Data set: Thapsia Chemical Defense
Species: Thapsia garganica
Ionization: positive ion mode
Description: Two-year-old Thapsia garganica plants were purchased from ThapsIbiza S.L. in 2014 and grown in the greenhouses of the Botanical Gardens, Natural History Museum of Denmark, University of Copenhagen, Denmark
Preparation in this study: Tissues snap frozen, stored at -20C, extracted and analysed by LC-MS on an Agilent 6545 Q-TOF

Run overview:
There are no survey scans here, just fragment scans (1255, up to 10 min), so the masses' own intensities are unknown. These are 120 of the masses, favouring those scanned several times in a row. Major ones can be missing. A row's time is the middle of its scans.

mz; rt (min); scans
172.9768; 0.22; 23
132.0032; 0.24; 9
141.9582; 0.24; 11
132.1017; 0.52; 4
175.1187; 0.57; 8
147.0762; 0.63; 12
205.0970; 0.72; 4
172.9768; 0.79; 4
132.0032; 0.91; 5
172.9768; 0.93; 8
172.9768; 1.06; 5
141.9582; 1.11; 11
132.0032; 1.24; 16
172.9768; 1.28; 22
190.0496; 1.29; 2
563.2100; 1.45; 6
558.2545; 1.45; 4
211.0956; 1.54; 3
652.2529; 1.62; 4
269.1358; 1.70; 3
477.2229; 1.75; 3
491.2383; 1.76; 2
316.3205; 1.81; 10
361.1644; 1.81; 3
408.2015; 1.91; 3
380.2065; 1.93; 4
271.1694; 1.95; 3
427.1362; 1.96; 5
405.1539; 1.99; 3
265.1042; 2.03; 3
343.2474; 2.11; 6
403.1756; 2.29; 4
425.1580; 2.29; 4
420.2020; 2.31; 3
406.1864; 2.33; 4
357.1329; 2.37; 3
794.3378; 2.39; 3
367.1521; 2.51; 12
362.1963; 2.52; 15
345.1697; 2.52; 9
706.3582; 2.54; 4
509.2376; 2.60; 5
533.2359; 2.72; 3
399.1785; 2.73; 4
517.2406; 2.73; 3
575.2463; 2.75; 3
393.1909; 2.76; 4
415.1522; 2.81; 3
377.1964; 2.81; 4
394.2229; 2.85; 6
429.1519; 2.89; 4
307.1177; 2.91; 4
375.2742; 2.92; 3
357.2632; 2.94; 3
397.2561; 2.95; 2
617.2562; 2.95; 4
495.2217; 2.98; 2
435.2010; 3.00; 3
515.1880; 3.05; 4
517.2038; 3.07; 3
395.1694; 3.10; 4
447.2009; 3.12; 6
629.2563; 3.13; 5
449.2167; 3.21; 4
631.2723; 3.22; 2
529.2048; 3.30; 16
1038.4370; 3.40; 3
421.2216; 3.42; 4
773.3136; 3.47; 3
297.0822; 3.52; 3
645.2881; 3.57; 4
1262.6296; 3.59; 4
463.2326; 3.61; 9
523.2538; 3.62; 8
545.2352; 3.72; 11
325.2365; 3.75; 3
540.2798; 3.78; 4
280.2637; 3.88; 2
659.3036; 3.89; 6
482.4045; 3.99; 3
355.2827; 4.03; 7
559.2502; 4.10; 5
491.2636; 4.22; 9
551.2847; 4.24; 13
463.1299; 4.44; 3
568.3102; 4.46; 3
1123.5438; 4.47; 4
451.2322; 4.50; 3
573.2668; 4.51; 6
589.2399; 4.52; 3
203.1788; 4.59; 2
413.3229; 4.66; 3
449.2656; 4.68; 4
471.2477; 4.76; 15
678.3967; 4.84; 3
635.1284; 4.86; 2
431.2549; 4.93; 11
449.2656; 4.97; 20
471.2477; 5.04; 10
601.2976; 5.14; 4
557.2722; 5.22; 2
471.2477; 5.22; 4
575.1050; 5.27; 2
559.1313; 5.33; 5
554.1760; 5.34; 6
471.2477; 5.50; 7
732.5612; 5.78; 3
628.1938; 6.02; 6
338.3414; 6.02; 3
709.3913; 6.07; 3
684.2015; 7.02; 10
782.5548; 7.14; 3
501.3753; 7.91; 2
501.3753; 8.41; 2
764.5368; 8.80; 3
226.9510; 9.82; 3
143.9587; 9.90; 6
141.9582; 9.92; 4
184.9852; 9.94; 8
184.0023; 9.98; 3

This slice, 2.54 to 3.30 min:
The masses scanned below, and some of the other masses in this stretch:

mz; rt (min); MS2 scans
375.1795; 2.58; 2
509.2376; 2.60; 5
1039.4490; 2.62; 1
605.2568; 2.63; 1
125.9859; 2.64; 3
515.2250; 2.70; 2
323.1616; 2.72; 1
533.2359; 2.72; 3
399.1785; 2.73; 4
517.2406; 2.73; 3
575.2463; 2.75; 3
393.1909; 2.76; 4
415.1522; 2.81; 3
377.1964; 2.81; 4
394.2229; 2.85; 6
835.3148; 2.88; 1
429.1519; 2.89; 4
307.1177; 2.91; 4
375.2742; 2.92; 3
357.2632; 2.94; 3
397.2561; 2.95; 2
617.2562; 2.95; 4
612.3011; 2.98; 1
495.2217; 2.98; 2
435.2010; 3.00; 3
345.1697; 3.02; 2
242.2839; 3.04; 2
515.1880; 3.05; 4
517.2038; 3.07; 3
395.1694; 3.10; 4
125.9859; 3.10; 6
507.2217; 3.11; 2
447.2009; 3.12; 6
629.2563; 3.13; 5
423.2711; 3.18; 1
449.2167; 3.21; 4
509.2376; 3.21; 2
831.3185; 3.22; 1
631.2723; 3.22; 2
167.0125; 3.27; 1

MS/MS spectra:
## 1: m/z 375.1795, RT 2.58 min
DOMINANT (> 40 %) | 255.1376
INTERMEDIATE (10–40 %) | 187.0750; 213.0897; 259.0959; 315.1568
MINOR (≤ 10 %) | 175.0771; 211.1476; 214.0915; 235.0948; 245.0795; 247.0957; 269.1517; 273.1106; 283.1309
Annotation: C21H27O6+; most likely C21H26O6 as [M+H]+. No structure assigned. Estimated probability 0.92.
Assigned peaks:
  m/z 187.0750 C12H11O2+
  m/z 211.1476 C16H19+
  m/z 213.0897 C14H13O2+
  m/z 235.0948 C13H15O4+
  m/z 245.0795 C14H13O4+
  m/z 247.0957 C14H15O4+
  m/z 255.1376 C17H19O2+
  m/z 259.0959 C15H15O4+
  m/z 269.1517 C18H21O2+
  m/z 273.1106 C16H17O4+
  m/z 283.1309 C18H19O3+ (loss of C3H8O3)
  m/z 315.1568 C19H23O4+ (loss of C2H4O2)

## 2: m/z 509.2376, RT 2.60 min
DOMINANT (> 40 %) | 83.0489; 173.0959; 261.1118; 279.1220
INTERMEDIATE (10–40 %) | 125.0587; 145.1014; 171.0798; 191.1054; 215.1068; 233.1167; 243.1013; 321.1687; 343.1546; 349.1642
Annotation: Tentatively Nortrilobolide, CC=C(C)C(=O)OC1CC2C(=C1C)C1OC(=O)C(C)(O)C1(O)C(OC(=O)CCC)CC2(C)OC(C)=O (C26H36O10, [M+H]+). Estimated probability 0.54.
Assigned peaks:
  m/z 83.0489 C5H7O+
  m/z 125.0587 C7H9O2+
  m/z 145.1014 C11H13+
  m/z 171.0798 C12H11O+
  m/z 173.0959 C12H13O+
  m/z 191.1054 C12H15O2+
  m/z 215.1068 C14H15O2+
  m/z 233.1167 C14H17O3+
  m/z 243.1013 C15H15O3+
  m/z 261.1118 C15H17O4+
  m/z 279.1220 C15H19O5+
  m/z 321.1687 C18H25O5+
  m/z 343.1546 C20H23O5+
  m/z 349.1642 C19H25O6+
Possible structures for C26H36O10 [M+H]+ (probability):
  Nortrilobolide, CC=C(C)C(=O)OC1CC2C(=C1C)C1OC(=O)C(C)(O)C1(O)C(OC(=O)CCC)CC2(C)OC(C)=O: 0.54
  other: 0.46

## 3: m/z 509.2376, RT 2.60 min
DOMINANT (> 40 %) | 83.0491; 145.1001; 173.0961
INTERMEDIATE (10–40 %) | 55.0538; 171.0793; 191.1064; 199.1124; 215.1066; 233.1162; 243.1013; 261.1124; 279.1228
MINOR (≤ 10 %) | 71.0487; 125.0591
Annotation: Level 3: C26H36O10 | [M+H]+ | Nortrilobolide or isomer | CC=C(C)C(=O)OC1CC2C(=C1C)C1OC(=O)C(C)(O)C1(O)C(OC(=O)CCC)CC2(C)OC(C)=O.
Assigned peaks:
  m/z 83.0491 C5H7O+
  m/z 125.0591 C7H9O2+
  m/z 145.1001 C11H13+
  m/z 171.0793 C12H11O+
  m/z 173.0961 C12H13O+
  m/z 191.1064 C12H15O2+
  m/z 199.1124 C14H15O+
  m/z 215.1066 C14H15O2+
  m/z 233.1162 C14H17O3+
  m/z 243.1013 C15H15O3+
  m/z 261.1124 C15H17O4+
  m/z 279.1228 C15H19O5+

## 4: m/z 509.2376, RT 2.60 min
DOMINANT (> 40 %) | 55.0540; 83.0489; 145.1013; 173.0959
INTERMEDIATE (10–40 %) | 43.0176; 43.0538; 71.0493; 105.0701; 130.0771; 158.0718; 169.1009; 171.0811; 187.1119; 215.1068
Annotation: Tentatively Nortrilobolide, CC=C(C)C(=O)OC1CC2C(=C1C)C1OC(=O)C(C)(O)C1(O)C(OC(=O)CCC)CC2(C)OC(C)=O (C26H36O10, [M+H]+). Estimated probability 0.61.
Assigned peaks:
  m/z 43.0176 C2H3O+
  m/z 43.0538 C3H7+
  m/z 55.0540 C4H7+
  m/z 71.0493 C4H7O+
  m/z 83.0489 C5H7O+
  m/z 105.0701 C8H9+
  m/z 130.0771 C10H10+•
  m/z 145.1013 C11H13+
  m/z 158.0718 C11H10O+•
  m/z 169.1009 C13H13+
  m/z 171.0811 C12H11O+
  m/z 173.0959 C12H13O+
  m/z 187.1119 C13H15O+
  m/z 215.1068 C14H15O2+
Possible structures for C26H36O10 [M+H]+ (probability):
  Nortrilobolide, CC=C(C)C(=O)OC1CC2C(=C1C)C1OC(=O)C(C)(O)C1(O)C(OC(=O)CCC)CC2(C)OC(C)=O: 0.61
  other: 0.39

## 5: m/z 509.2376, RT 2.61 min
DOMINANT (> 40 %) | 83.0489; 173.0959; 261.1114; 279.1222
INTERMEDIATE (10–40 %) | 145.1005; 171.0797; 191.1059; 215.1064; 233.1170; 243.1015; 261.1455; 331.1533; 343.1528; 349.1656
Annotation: Tentatively Nortrilobolide, CC=C(C)C(=O)OC1CC2C(=C1C)C1OC(=O)C(C)(O)C1(O)C(OC(=O)CCC)CC2(C)OC(C)=O (C26H36O10, [M+H]+). Estimated probability 0.54.
Assigned peaks:
  m/z 83.0489 C5H7O+
  m/z 145.1005 C11H13+
  m/z 171.0797 C12H11O+
  m/z 173.0959 C12H13O+
  m/z 191.1059 C12H15O2+
  m/z 215.1064 C14H15O2+
  m/z 233.1170 C14H17O3+
  m/z 243.1015 C15H15O3+
  m/z 261.1114 C15H17O4+
  m/z 279.1222 C15H19O5+
  m/z 331.1533 C19H23O5+
  m/z 343.1528 C20H23O5+
  m/z 349.1656 C19H25O6+
Possible structures for C26H36O10 [M+H]+ (probability):
  Nortrilobolide, CC=C(C)C(=O)OC1CC2C(=C1C)C1OC(=O)C(C)(O)C1(O)C(OC(=O)CCC)CC2(C)OC(C)=O: 0.54
  other: 0.46

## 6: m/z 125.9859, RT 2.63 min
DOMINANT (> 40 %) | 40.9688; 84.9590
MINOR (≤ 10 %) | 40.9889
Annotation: Reads as inorganic or metal-containing ion. A better scan would help confirm this. Estimated probability 0.52.

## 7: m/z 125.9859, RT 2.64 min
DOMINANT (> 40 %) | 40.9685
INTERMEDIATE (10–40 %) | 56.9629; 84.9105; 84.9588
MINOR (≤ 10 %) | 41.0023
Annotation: Reads as inorganic or metal-containing ion. A better scan would help confirm this. Estimated probability 0.70.

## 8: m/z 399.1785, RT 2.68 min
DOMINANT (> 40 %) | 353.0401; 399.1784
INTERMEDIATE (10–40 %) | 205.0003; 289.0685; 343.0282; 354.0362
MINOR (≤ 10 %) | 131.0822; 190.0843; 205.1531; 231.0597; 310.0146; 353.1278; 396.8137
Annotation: Best ion formula, uncertain: C21H28NaO6+. A better scan would help confirm this. Much of the strong signal is not assigned to this ion.

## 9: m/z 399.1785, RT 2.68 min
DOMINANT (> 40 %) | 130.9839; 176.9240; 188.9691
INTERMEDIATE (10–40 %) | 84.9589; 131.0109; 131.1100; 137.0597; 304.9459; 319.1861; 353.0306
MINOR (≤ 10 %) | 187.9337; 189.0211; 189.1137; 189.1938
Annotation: Best ion formula, uncertain: C21H28NaO6+. A better scan would help confirm this. Much of the strong signal is not assigned to this ion.

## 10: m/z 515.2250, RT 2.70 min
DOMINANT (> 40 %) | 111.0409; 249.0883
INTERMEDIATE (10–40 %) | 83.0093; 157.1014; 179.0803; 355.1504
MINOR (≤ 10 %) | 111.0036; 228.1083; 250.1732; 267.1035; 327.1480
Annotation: C26H36NaO9+; most likely C26H36O9 as [M+Na]+. No structure assigned. Another ion of the same compound would help confirm this. Estimated probability 0.76.
Assigned peaks:
  m/z 83.0093 C2H4NaO2+
  m/z 111.0409 C4H8NaO2+
  m/z 157.1014 C12H13+

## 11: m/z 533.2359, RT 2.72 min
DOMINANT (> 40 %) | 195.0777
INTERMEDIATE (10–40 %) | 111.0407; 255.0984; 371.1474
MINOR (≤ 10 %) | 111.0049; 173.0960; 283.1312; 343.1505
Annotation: The ion is C26H38NaO10+. A better scan would help confirm this. Estimated probability 0.91.
Assigned peaks:
  m/z 111.0049 C3H4NaO3+
  m/z 111.0407 C4H8NaO2+
  m/z 173.0960 C12H13O+
  m/z 195.0777 C12H12NaO+
  m/z 255.0984 C14H16NaO3+
  m/z 371.1474 C19H24NaO6+

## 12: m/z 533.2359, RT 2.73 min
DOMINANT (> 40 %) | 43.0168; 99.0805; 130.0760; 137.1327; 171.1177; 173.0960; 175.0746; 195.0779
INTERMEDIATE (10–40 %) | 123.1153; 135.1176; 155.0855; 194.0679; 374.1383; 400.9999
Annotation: The ion is C26H38NaO10+. A better scan would help confirm this. Estimated probability 0.91.
Assigned peaks:
  m/z 43.0168 C2H3O+
  m/z 99.0805 C6H11O+
  m/z 123.1153 C9H15+
  m/z 137.1327 C10H17+
  m/z 155.0855 C12H11+
  m/z 173.0960 C12H13O+
  m/z 175.0746 C11H11O2+
  m/z 195.0779 C12H12NaO+

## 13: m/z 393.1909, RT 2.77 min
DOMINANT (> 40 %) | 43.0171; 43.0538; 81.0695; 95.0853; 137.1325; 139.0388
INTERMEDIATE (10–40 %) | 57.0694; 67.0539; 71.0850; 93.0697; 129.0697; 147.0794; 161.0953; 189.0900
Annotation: Best ion formula, uncertain: C21H29O7+. A better scan would help confirm this. Estimated probability 0.77.
Assigned peaks:
  m/z 43.0171 C2H3O+
  m/z 43.0538 C3H7+
  m/z 57.0694 C4H9+
  m/z 67.0539 C5H7+
  m/z 71.0850 C5H11+
  m/z 81.0695 C6H9+
  m/z 93.0697 C7H9+
  m/z 95.0853 C7H11+
  m/z 129.0697 C10H9+
  m/z 137.1325 C10H17+
  m/z 139.0388 C7H7O3+
  m/z 147.0794 C10H11O+
  m/z 161.0953 C11H13O+
  m/z 189.0900 C12H13O2+

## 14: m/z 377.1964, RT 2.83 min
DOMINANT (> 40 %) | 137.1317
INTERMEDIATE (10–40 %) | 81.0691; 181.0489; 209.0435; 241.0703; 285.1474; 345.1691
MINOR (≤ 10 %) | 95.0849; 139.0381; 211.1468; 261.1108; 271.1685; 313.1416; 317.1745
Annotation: C21H29O6+; most likely C21H28O6 as [M+H]+. No structure assigned. Estimated probability 0.77.
Assigned peaks:
  m/z 81.0691 C6H9+
  m/z 95.0849 C7H11+
  m/z 137.1317 C10H17+
  m/z 139.0381 C7H7O3+
  m/z 181.0489 C9H9O4+
  m/z 209.0435 C10H9O5+
  m/z 241.0703 C11H13O6+
  m/z 271.1685 C18H23O2+
  m/z 285.1474 C18H21O3+ (loss of C3H8O3)
  m/z 313.1416 C19H21O4+
  m/z 317.1745 C19H25O4+ (loss of C2H4O2)
  m/z 345.1691 C20H25O5+ (loss of CH4O)

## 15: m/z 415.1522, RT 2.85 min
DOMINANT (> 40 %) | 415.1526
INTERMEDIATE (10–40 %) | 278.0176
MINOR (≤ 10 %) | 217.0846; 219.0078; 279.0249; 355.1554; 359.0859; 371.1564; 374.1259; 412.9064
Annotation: Elutes with scan 14, and together they fit one molecule, C21H28O6, as [M+H]+ there and [M+K]+ here. That would make the ion C21H28KO6+.
Assigned peaks:
  m/z 278.0176 C11H11KO6+•
  m/z 279.0249 C11H12KO6+
  m/z 359.0859 C17H20KO6+ (loss of C4H8)
  m/z 415.1526 C21H28KO6+ precursor

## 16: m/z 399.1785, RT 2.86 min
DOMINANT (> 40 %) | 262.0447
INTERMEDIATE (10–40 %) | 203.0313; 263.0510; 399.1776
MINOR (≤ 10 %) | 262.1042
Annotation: Elutes with scan 14, and together they fit one molecule, C21H28O6, as [M+H]+ there and [M+Na]+ here. The ion is then C21H28NaO6+.
Assigned peaks:
  m/z 203.0313 C9H8NaO4+
  m/z 399.1776 C21H28NaO6+ precursor

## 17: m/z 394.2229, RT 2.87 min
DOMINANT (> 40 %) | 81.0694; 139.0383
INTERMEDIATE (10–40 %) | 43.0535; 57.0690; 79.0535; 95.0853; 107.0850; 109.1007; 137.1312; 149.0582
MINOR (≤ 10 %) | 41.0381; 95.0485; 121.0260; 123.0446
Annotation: Elutes with scan 14, and the two masses fit one molecule, C21H28O6, as [M+H]+ there and [M+NH4]+ here. The ion is then C21H32NO6+.
Assigned peaks:
  m/z 41.0381 C3H5+
  m/z 43.0535 C3H7+
  m/z 57.0690 C4H9+
  m/z 79.0535 C6H7+
  m/z 81.0694 C6H9+
  m/z 95.0485 C6H7O+
  m/z 95.0853 C7H11+
  m/z 107.0850 C8H11+
  m/z 109.1007 C8H13+
  m/z 123.0446 C7H7O2+
  m/z 137.1312 C10H17+
  m/z 139.0383 C7H7O3+
  m/z 149.0582 C9H9O2+

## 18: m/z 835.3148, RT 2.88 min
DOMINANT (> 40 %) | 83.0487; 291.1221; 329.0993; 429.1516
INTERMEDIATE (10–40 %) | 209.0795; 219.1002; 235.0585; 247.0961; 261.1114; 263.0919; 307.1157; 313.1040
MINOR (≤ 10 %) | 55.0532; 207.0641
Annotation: C42H52NaO16+; most likely C21H26O8 as [2M+Na]+. No structure assigned. Another ion of the same compound would help confirm this. Estimated probability 0.73.
Assigned peaks:
  m/z 55.0532 C4H7+
  m/z 83.0487 C5H7O+
  m/z 207.0641 C11H11O4+
  m/z 209.0795 C11H13O4+
  m/z 219.1002 C13H15O3+
  m/z 247.0961 C14H15O4+
  m/z 261.1114 C15H17O4+
  m/z 263.0919 C14H15O5+
  m/z 291.1221 C16H19O5+

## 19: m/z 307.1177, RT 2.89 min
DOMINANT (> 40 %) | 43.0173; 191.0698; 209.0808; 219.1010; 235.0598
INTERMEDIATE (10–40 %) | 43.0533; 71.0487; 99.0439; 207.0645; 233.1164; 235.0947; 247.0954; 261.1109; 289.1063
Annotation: The ion is C16H19O6+. Estimated probability 0.93.
Assigned peaks:
  m/z 43.0173 C2H3O+
  m/z 43.0533 C3H7+
  m/z 71.0487 C4H7O+
  m/z 99.0439 C5H7O2+
  m/z 191.0698 C11H11O3+
  m/z 207.0645 C11H11O4+
  m/z 209.0808 C11H13O4+ (loss of C5H6O2)
  m/z 219.1010 C13H15O3+ (loss of C3H4O3)
  m/z 233.1164 C14H17O3+ (loss of C2H2O3)
  m/z 235.0598 C12H11O5+ (loss of C4H8O)
  m/z 235.0947 C13H15O4+ (loss of C3H4O2)
  m/z 247.0954 C14H15O4+ (loss of C2H4O2)
  m/z 261.1109 C15H17O4+ (loss of CH2O2)
  m/z 289.1063 C16H17O5+ (loss of H2O)

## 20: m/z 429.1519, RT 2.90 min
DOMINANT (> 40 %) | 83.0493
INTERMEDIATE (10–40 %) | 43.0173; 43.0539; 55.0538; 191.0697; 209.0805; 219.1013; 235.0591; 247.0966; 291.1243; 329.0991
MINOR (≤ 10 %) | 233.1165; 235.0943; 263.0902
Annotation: Appears at about the same time as scan 18, and together they fit one molecule, C21H26O8, as [2M+Na]+ there and [M+Na]+ here. So this ion is probably C21H26NaO8+.
Assigned peaks:
  m/z 43.0173 C2H3O+
  m/z 43.0539 C3H7+
  m/z 55.0538 C4H7+
  m/z 83.0493 C5H7O+
  m/z 191.0697 C11H11O3+
  m/z 209.0805 C11H13O4+
  m/z 219.1013 C13H15O3+
  m/z 233.1165 C14H17O3+
  m/z 235.0591 C12H11O5+
  m/z 247.0966 C14H15O4+
  m/z 263.0902 C14H15O5+

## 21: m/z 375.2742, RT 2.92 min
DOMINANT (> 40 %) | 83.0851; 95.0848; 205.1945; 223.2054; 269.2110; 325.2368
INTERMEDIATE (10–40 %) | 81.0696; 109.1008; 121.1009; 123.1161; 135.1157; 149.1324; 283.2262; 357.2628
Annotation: C20H39O6+; most likely C20H38O6 as [M+H]+. No structure assigned. Estimated probability 0.86.
Assigned peaks:
  m/z 81.0696 C6H9+
  m/z 83.0851 C6H11+
  m/z 95.0848 C7H11+
  m/z 109.1008 C8H13+
  m/z 121.1009 C9H13+
  m/z 123.1161 C9H15+
  m/z 135.1157 C10H15+
  m/z 149.1324 C11H17+
  m/z 205.1945 C15H25+
  m/z 223.2054 C15H27O+
  m/z 269.2110 C16H29O3+
  m/z 283.2262 C17H31O3+ (loss of C3H8O3)
  m/z 325.2368 C19H33O4+
  m/z 357.2628 C20H37O5+ (loss of H2O)
Possible structures for C20H38O6 [M+H]+ (probability):
  COC(=O)CCCCCCCCCCCCCCC(=O)OCC(O)CO (in silico): 0.21
  other: 0.79

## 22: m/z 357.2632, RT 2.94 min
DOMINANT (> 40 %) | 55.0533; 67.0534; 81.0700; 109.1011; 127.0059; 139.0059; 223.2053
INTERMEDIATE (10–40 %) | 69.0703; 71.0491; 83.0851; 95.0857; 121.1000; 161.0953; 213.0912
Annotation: Best ion formula, uncertain: C20H37O5+. Estimated probability 0.82.
Assigned peaks:
  m/z 55.0533 C4H7+
  m/z 67.0534 C5H7+
  m/z 69.0703 C5H9+
  m/z 71.0491 C4H7O+
  m/z 81.0700 C6H9+
  m/z 83.0851 C6H11+
  m/z 95.0857 C7H11+
  m/z 109.1011 C8H13+
  m/z 121.1000 C9H13+
  m/z 161.0953 C11H13O+
  m/z 223.2053 C15H27O+

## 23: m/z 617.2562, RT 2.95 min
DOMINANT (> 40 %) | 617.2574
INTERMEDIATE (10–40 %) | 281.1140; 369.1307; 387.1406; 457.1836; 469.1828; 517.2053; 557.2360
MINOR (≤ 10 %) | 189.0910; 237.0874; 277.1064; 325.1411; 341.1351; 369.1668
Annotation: [M+Na]+ of C30H42O12, probably CC=C(C)C(=O)OC1C(C)=C2C(C1OC(=O)CCC)C(C)(OC(C)=O)CC(OC(=O)CCC)C1(O)C2OC(=O)C1(C)O. Estimated probability 0.70.
Assigned peaks:
  m/z 189.0910 C12H13O2+
  m/z 237.0874 C14H14NaO2+
  m/z 277.1064 C15H17O5+
  m/z 281.1140 C16H18NaO3+
  m/z 469.1828 C24H30NaO8+
  m/z 617.2574 C30H42NaO12+ precursor
Possible structures for C30H42O12 [M+Na]+ (probability):
  CC=C(C)C(=O)OC1C(C)=C2C(C1OC(=O)CCC)C(C)(OC(C)=O)CC(OC(=O)CCC)C1(O)C2OC(=O)C1(C)O: 0.70
  other: 0.30

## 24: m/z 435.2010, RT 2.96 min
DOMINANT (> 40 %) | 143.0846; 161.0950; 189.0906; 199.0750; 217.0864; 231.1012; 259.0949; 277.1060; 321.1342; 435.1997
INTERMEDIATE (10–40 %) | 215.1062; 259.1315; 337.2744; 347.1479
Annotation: Reads as calcium adduct ion (CaC17H35N2O8+). Estimated probability 0.58.

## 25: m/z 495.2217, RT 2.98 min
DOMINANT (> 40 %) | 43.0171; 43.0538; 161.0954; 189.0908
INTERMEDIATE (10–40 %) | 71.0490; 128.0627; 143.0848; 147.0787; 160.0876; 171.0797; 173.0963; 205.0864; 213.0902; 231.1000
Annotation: Best ion formula, uncertain: C25H35O10+. Estimated probability 0.68.
Assigned peaks:
  m/z 43.0171 C2H3O+
  m/z 43.0538 C3H7+
  m/z 71.0490 C4H7O+
  m/z 128.0627 C10H8+•
  m/z 143.0848 C11H11+
  m/z 160.0876 C11H12O+•
  m/z 161.0954 C11H13O+
  m/z 171.0797 C12H11O+
  m/z 173.0963 C12H13O+
  m/z 189.0908 C12H13O2+
  m/z 205.0864 C12H13O3+
  m/z 213.0902 C14H13O2+
  m/z 231.1000 C14H15O3+

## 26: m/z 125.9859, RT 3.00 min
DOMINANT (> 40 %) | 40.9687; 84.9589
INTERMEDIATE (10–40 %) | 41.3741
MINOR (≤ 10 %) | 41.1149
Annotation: Reads as inorganic or metal-containing ion. A better scan would help confirm this. Estimated probability 0.75.

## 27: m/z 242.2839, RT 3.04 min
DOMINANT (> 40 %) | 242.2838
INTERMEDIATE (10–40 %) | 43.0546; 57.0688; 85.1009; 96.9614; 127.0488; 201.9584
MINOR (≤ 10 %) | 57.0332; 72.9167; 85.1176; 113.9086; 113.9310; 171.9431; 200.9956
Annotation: The ion is C16H36N+.

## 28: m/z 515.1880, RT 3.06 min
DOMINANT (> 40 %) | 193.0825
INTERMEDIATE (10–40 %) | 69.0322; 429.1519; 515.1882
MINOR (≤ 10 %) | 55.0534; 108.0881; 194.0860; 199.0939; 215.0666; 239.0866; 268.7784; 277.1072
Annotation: C25H32NaO10+; most likely C25H32O10 as [M+Na]+. No structure assigned. Estimated probability 0.94.
Assigned peaks:
  m/z 55.0534 C4H7+
  m/z 69.0322 C4H5O+
  m/z 193.0825 C9H14NaO3+
  m/z 199.0939 C8H16NaO4+
  m/z 215.0666 C11H12NaO3+
  m/z 239.0866 C10H16NaO5+
  m/z 277.1072 C15H17O5+
  m/z 515.1882 C25H32NaO10+ precursor

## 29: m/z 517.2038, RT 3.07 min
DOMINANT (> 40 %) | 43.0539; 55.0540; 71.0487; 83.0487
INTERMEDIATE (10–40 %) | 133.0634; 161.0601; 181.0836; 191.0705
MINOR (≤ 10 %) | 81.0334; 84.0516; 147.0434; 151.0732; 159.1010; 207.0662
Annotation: Tentatively CC=C(C)C(=O)OC(c1cc(OC)c2c(c1)OCO2)C(C)OC(=O)C(C)(O)C(C)OC(=O)CCC (C25H34O10, [M+Na]+). Estimated probability 0.57.
Assigned peaks:
  m/z 43.0539 C3H7+
  m/z 55.0540 C4H7+
  m/z 71.0487 C4H7O+
  m/z 81.0334 C5H5O+
  m/z 83.0487 C5H7O+
  m/z 133.0634 C9H9O+
  m/z 147.0434 C9H7O2+
  m/z 151.0732 C7H12NaO2+
  m/z 159.1010 C8H15O3+
  m/z 161.0601 C10H9O2+
  m/z 181.0836 C8H14NaO3+
  m/z 191.0705 C11H11O3+
Possible structures for C25H34O10 [M+Na]+ (probability):
  CC=C(C)C(=O)OC(c1cc(OC)c2c(c1)OCO2)C(C)OC(=O)C(C)(O)C(C)OC(=O)CCC: 0.57
  other: 0.43

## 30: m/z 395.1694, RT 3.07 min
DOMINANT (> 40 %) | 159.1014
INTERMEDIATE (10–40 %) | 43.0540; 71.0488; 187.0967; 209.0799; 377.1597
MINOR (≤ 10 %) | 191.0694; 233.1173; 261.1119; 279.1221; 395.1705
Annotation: C20H27O8+; most likely C20H26O8 as [M+H]+. No structure assigned. Estimated probability 0.86.
Assigned peaks:
  m/z 43.0540 C3H7+
  m/z 71.0488 C4H7O+
  m/z 159.1014 C8H15O3+
  m/z 187.0967 C9H15O4+
  m/z 191.0694 C11H11O3+
  m/z 209.0799 C11H13O4+
  m/z 233.1173 C14H17O3+
  m/z 279.1221 C15H19O5+
  m/z 377.1597 C20H25O7+ (loss of H2O)
  m/z 395.1705 C20H27O8+ precursor

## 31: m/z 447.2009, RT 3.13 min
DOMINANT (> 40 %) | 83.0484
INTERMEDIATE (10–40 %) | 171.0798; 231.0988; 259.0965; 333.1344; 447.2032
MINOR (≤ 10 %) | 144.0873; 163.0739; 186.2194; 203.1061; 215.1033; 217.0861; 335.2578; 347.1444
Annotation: C24H31O8+; most likely C24H30O8 as [M+H]+. No structure assigned. Estimated probability 0.75.
Assigned peaks:
  m/z 83.0484 C5H7O+
  m/z 163.0739 C10H11O2+
  m/z 171.0798 C12H11O+
  m/z 203.1061 C13H15O2+
  m/z 217.0861 C13H13O3+
  m/z 259.0965 C15H15O4+
  m/z 333.1344 C18H21O6+
  m/z 447.2032 C24H31O8+ precursor

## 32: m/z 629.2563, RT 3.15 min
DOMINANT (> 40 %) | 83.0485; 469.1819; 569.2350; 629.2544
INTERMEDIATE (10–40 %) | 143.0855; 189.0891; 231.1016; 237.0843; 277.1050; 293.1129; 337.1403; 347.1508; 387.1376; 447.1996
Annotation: Best ion formula, uncertain: C31H42NaO12+. Estimated probability 0.56.
Assigned peaks:
  m/z 83.0485 C5H7O+
  m/z 143.0855 C11H11+
  m/z 231.1016 C14H15O3+
  m/z 293.1129 C17H18NaO3+
  m/z 387.1376 C19H24NaO7+
  m/z 629.2544 C31H42NaO12+ precursor

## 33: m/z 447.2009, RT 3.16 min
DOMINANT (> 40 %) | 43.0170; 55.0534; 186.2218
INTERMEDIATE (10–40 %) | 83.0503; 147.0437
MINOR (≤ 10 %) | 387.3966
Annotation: Best ion formula, uncertain: C24H31O8+. Estimated probability 0.74.
Assigned peaks:
  m/z 43.0170 C2H3O+
  m/z 55.0534 C4H7+
  m/z 147.0437 C9H7O2+
Possible structures for C24H30O8 [M+H]+ (probability):
  C=C1C(=O)OC2CC(C)C=CC(=O)C(C)(O)C(OC(=O)C=CC)C(OC(=O)C(C)=CC)C12: 0.14
  other: 0.86

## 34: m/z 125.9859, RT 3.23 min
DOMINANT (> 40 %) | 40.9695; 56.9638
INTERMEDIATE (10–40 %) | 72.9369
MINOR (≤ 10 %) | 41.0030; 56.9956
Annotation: Reads as inorganic or metal-containing ion. Estimated probability 0.80.

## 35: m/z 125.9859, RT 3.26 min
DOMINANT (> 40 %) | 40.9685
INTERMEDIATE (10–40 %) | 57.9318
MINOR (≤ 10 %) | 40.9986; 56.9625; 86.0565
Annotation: Reads as inorganic or metal-containing ion. Estimated probability 0.80.

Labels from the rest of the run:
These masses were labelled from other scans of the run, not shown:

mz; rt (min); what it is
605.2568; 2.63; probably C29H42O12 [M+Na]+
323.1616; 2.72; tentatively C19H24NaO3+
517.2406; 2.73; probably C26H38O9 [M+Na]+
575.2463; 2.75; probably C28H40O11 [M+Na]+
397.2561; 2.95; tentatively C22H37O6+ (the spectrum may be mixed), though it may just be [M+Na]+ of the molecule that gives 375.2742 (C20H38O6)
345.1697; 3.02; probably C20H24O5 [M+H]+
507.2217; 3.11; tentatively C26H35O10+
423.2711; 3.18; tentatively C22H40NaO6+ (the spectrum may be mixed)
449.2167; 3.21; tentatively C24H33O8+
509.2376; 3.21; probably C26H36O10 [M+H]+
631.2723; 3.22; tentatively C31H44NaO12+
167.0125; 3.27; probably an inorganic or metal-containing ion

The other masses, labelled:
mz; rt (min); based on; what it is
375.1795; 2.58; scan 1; probably C21H26O6 [M+H]+
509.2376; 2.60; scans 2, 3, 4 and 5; tentatively Nortrilobolide, C26H36O10 [M+H]+
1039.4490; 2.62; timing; probably [2M+Na]+ of the molecule that gives 509.2376 (tentatively Nortrilobolide)
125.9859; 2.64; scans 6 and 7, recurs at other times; probably an inorganic or metal-containing ion (perhaps background, or a peak's tail)
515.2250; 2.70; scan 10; probably C26H36O9 [M+Na]+
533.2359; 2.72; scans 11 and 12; probably C26H38NaO10+
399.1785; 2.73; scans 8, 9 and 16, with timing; probably [M+Na]+ of the molecule that gives 377.1964 (C21H28O6)
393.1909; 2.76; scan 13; tentatively C21H29O7+
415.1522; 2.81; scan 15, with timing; probably [M+K]+ of the molecule that gives 377.1964 (C21H28O6)
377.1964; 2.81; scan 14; probably C21H28O6 [M+H]+
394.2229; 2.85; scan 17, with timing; probably [M+NH4]+ of the molecule that gives 377.1964 (C21H28O6)
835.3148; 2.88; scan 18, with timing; probably [2M+Na]+ of the molecule that gives 429.1519 (C21H26O8)
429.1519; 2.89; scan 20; probably C21H26O8 [M+Na]+
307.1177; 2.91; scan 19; C16H19O6+
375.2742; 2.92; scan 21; probably C20H38O6 [M+H]+
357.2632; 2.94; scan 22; tentatively C20H37O5+
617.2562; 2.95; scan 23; likely CC=C(C)C(=O)OC1C(C)=C2C(C1OC(=O)CCC)C(C)(OC(C)=O)CC(OC(=O)CCC)C1(O)C2OC(=O)C1(C)O, C30H42O12 [M+Na]+
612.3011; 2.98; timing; probably [M+NH4]+ of the molecule that gives 617.2562 (C30H42O12)
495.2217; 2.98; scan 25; tentatively C25H35O10+
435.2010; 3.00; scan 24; probably a calcium adduct ion
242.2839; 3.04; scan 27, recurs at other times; probably C16H36N+ (perhaps background, or a peak's tail)
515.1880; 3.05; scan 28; probably C25H32O10 [M+Na]+
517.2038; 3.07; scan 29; tentatively CC=C(C)C(=O)OC(c1cc(OC)c2c(c1)OCO2)C(C)OC(=O)C(C)(O)C(C)OC(=O)CCC, C25H34O10 [M+Na]+
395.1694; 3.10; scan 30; probably C20H26O8 [M+H]+
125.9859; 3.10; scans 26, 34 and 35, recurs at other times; probably an inorganic or metal-containing ion (perhaps background, or a peak's tail)
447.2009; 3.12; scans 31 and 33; probably C24H30O8 [M+H]+
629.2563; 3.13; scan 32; tentatively C31H42NaO12+
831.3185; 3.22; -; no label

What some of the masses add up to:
- At 2.60 min, 2 masses probably come from one molecule, tentatively Nortrilobolide (C26H36O10): 509.2376 [M+H]+ and 1039.4490 [2M+Na]+.
- At 2.81 min, 4 masses probably come from one molecule, C21H28O6: 377.1964 [M+H]+, 399.1785 [M+Na]+, 394.2229 [M+NH4]+ and 415.1522 [M+K]+.
- At 2.89 min, 2 masses probably come from one molecule, C21H26O8: 429.1519 [M+Na]+ and 835.3148 [2M+Na]+.
- At 2.95 min, 2 masses probably come from one molecule, likely CC=C(C)C(=O)OC1C(C)=C2C(C1OC(=O)CCC)C(C)(OC(C)=O)CC(OC(=O)CCC)C1(O)C2OC(=O)C1(C)O (C30H42O12): 617.2562 [M+Na]+ and 612.3011 [M+NH4]+.